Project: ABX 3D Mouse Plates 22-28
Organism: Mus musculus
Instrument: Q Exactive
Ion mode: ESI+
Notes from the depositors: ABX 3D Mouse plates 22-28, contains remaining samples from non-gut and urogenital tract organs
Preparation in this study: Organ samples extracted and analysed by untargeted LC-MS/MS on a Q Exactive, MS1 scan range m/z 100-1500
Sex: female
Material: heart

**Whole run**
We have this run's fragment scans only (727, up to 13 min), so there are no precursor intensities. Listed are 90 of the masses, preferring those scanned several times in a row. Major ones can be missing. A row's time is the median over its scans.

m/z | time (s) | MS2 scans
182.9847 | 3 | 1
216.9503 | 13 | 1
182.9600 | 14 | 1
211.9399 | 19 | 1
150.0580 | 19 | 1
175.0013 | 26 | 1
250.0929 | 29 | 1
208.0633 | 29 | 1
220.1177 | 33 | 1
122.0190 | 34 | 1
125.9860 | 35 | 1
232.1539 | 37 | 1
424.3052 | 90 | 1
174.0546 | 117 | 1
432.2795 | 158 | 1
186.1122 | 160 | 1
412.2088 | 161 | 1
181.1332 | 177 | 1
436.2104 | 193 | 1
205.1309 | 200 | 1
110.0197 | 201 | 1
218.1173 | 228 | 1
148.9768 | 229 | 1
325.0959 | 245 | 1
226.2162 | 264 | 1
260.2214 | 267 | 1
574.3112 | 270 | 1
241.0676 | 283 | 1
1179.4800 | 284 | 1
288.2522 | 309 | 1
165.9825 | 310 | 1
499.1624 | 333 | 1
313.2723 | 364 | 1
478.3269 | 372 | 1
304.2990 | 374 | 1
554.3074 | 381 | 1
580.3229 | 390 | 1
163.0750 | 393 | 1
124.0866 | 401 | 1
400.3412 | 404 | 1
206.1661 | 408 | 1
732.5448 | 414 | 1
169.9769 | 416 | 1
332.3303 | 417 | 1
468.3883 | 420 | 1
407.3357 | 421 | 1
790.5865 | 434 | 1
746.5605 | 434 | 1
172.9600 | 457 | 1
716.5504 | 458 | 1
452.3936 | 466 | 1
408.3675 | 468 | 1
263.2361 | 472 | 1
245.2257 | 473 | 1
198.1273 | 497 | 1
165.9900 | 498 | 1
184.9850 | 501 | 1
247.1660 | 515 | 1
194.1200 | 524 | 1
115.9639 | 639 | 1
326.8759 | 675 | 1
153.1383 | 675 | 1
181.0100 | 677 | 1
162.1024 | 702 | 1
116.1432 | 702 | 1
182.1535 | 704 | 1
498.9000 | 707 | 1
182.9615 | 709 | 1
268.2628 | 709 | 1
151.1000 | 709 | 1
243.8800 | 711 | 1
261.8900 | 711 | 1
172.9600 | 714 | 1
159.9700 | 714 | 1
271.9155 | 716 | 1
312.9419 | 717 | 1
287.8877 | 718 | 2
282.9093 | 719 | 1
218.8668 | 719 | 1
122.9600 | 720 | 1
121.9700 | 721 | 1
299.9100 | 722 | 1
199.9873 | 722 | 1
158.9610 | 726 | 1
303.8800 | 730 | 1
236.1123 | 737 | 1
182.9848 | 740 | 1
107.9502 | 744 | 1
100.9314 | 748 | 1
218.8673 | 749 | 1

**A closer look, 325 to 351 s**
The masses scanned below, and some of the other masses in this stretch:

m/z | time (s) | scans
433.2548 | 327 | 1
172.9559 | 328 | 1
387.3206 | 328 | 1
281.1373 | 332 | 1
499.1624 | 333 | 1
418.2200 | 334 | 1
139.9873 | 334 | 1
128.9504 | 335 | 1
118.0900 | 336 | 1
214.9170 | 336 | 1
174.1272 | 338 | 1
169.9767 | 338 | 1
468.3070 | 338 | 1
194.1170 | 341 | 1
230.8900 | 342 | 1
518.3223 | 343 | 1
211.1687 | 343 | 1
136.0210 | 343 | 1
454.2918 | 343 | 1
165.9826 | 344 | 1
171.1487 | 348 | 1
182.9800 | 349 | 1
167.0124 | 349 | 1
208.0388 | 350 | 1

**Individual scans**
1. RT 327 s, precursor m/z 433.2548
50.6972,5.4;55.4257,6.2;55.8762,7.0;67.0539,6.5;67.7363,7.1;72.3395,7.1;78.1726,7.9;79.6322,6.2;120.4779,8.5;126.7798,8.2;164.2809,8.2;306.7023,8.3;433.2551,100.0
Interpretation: Ion formula probably C23H38NaO6+. Another ion of the same compound would help confirm this.

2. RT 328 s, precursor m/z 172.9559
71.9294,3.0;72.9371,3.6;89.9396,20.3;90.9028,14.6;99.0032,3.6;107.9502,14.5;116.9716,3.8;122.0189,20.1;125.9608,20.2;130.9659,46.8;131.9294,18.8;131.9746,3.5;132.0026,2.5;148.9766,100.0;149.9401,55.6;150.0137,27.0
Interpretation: Likely inorganic or metal-containing ion. Estimated probability 0.80.

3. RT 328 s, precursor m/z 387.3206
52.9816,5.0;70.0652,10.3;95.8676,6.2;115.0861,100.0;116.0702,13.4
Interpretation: Likely formula C21H42N2O4 ([M+H]+, ion C21H43N2O4+). Estimated probability 0.81.
Annotated peaks:
- m/z 116.0702 C5H10NO2+
- m/z 115.0861 C5H11N2O+
- m/z 70.0652 C4H8N+

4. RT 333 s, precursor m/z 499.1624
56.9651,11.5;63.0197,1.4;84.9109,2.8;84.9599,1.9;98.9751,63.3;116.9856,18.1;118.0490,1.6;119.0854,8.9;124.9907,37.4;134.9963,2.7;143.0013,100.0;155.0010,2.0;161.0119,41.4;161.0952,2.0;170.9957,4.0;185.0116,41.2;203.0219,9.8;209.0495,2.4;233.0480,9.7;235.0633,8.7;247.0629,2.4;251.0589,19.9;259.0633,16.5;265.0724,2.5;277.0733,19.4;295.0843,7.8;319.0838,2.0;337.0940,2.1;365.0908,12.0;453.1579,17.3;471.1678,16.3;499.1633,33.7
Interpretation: Losses from the precursor: CO to 471.1678, CH2O2 to 453.1579. By mass alone: 119.0854 C9H11+.

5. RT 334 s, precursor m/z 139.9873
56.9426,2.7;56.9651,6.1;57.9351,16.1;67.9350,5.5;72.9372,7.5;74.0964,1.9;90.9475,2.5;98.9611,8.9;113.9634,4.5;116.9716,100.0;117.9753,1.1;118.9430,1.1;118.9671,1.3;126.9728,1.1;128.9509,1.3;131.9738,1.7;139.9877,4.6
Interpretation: Likely inorganic or metal-containing ion. This scan alone may not settle the call. Estimated probability 0.78.

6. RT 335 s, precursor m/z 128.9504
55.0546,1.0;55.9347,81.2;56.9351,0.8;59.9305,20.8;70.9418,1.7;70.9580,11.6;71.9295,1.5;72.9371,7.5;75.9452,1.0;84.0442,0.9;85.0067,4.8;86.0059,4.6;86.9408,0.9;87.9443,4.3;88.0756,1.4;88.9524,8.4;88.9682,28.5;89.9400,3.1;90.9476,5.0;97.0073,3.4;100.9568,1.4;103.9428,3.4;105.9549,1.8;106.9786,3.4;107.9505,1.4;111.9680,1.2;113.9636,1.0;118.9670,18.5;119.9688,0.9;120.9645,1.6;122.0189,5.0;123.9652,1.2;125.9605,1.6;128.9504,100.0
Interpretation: Likely inorganic or metal-containing ion. Estimated probability 0.80.

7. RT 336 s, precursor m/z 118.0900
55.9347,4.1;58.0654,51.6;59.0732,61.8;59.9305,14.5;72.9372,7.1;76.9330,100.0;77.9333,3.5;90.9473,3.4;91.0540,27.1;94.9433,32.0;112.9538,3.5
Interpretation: Unknown.

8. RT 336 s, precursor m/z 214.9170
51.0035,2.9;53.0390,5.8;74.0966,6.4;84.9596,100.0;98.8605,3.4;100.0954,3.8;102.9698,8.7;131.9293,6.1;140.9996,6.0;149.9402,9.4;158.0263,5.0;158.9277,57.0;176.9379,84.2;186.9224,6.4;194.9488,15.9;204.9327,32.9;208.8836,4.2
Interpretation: Likely inorganic or metal-containing ion. Estimated probability 0.80.

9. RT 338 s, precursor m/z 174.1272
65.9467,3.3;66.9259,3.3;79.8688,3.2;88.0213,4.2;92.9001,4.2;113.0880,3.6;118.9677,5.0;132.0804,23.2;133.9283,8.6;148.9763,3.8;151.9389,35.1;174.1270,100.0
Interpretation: Composition C12H16N+; not identified further.

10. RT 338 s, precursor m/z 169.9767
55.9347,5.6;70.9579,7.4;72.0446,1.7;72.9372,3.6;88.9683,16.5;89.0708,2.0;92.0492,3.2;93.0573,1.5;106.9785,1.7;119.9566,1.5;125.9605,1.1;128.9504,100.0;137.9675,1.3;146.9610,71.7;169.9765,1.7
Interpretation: Likely inorganic or metal-containing ion. Estimated probability 0.80.

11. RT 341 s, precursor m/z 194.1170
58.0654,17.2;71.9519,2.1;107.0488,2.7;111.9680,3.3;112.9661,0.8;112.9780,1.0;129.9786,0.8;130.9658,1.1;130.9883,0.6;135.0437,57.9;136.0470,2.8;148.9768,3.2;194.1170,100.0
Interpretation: Tentatively (4-carboxyphenyl)methyl-trimethylazanium, C[N+](C)(C)Cc1ccc(C(=O)O)cc1 (C11H16NO2, [M]+). Estimated probability 0.58.
Possible structures for C11H16NO2 [M]+ (probability):
- (4-carboxyphenyl)methyl-trimethylazanium, C[N+](C)(C)Cc1ccc(C(=O)O)cc1, p=0.58
- (3-carboxyphenyl)methyl-trimethylazanium, C[N+](C)(C)Cc1cccc(C(=O)O)c1, p=0.06
- something else, p=0.36
Annotated peaks:
- m/z 194.1170 precursor
- m/z 135.0437 C8H7O2+ loss of C3H9N
- m/z 107.0488 C7H7O+ loss of C4H9NO
- m/z 58.0654 C3H8N+ loss of C8H8O2

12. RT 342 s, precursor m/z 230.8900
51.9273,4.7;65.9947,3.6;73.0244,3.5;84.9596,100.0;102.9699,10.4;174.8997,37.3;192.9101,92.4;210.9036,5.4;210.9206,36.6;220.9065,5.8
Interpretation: Likely inorganic or metal-containing ion. Estimated probability 0.80.

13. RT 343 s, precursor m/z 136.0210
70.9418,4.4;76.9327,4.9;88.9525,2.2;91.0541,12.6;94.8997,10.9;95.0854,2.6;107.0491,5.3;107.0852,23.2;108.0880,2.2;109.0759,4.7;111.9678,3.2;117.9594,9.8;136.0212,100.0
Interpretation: Likely inorganic or metal-containing ion. This scan alone may not settle the call. Estimated probability 0.78.

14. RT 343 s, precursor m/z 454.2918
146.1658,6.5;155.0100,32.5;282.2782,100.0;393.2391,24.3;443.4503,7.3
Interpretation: Likely formula C21H44NO7P ([M+H]+, ion C21H45NO7P+). Estimated probability 0.70.
Possible structures for C21H44NO7P [M+H]+ (probability):
- GPNAE 16:0, CCCCCCCCCCCCCCCC(=O)NCCOP(=O)(O)OCC(O)CO, p=0.38
- something else, p=0.62
Annotated peaks:
- m/z 393.2391 C19H38O6P+ loss of C2H7NO
- m/z 282.2782 C18H36NO+ loss of C3H9O6P
- m/z 155.0100 C3H8O5P+

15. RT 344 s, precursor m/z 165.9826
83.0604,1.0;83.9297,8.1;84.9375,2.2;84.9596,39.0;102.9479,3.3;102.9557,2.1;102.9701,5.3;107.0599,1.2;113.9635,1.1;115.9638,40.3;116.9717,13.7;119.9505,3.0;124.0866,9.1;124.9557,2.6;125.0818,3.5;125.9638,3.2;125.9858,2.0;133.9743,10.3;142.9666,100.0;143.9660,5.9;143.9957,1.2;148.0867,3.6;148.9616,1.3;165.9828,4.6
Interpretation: Likely inorganic or metal-containing ion. Estimated probability 0.80.

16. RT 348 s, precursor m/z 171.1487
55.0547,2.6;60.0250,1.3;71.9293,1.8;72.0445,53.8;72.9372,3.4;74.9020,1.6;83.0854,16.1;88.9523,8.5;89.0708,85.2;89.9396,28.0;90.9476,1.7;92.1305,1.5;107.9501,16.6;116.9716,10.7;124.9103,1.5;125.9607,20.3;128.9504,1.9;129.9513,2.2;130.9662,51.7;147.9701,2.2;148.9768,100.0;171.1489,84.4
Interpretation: Ion formula probably C9H19N2O+.

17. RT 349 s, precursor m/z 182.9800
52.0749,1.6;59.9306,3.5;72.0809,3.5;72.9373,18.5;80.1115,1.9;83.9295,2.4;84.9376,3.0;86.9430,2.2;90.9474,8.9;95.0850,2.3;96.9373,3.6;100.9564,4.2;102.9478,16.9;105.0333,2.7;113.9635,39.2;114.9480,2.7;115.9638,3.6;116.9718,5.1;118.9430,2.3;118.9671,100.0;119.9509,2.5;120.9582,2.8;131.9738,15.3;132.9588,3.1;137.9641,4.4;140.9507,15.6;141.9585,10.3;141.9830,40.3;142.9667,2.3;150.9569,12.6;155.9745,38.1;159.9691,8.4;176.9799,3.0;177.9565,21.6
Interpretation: Likely inorganic or metal-containing ion. Estimated probability 0.80.

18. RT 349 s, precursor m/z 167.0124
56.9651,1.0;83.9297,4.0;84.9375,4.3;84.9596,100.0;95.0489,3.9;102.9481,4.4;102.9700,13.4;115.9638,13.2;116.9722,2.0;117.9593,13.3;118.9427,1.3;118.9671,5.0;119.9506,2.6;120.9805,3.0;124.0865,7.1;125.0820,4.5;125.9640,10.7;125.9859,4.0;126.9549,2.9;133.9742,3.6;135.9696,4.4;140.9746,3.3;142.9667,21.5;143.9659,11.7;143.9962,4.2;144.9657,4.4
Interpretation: Likely inorganic or metal-containing ion. Estimated probability 0.80.

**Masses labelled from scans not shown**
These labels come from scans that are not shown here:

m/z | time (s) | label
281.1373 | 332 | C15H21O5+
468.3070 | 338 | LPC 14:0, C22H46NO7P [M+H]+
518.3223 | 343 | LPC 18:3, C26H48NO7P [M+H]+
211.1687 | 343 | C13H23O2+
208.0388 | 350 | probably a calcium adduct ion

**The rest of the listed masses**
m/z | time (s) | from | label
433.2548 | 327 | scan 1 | tentatively C23H38NaO6+
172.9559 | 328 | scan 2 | probably an inorganic or metal-containing ion
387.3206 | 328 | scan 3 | probably C21H42N2O4 [M+H]+
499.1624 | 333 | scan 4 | unknown
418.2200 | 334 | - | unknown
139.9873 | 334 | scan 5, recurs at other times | probably an inorganic or metal-containing ion (perhaps background, or a peak's tail)
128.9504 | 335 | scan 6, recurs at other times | probably an inorganic or metal-containing ion (perhaps background, or a peak's tail)
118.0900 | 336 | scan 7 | unknown
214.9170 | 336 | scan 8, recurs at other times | probably an inorganic or metal-containing ion (perhaps background, or a peak's tail)
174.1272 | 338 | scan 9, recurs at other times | probably C12H16N+ (perhaps background, or a peak's tail)
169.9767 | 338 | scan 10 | probably an inorganic or metal-containing ion
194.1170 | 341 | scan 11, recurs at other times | tentatively (4-carboxyphenyl)methyl-trimethylazanium, C11H16NO2 [M]+, usually a lab contaminant (perhaps background, or a peak's tail)
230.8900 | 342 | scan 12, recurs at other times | probably an inorganic or metal-containing ion (perhaps background, or a peak's tail)
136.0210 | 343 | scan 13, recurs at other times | probably an inorganic or metal-containing ion (perhaps background, or a peak's tail)
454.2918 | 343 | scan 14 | probably C21H44NO7P [M+H]+
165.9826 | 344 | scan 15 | probably an inorganic or metal-containing ion
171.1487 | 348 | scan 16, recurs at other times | tentatively C9H19N2O+ (perhaps background, or a peak's tail)
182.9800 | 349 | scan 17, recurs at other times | probably an inorganic or metal-containing ion (perhaps background, or a peak's tail)
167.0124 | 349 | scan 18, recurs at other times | probably an inorganic or metal-containing ion (perhaps background, or a peak's tail)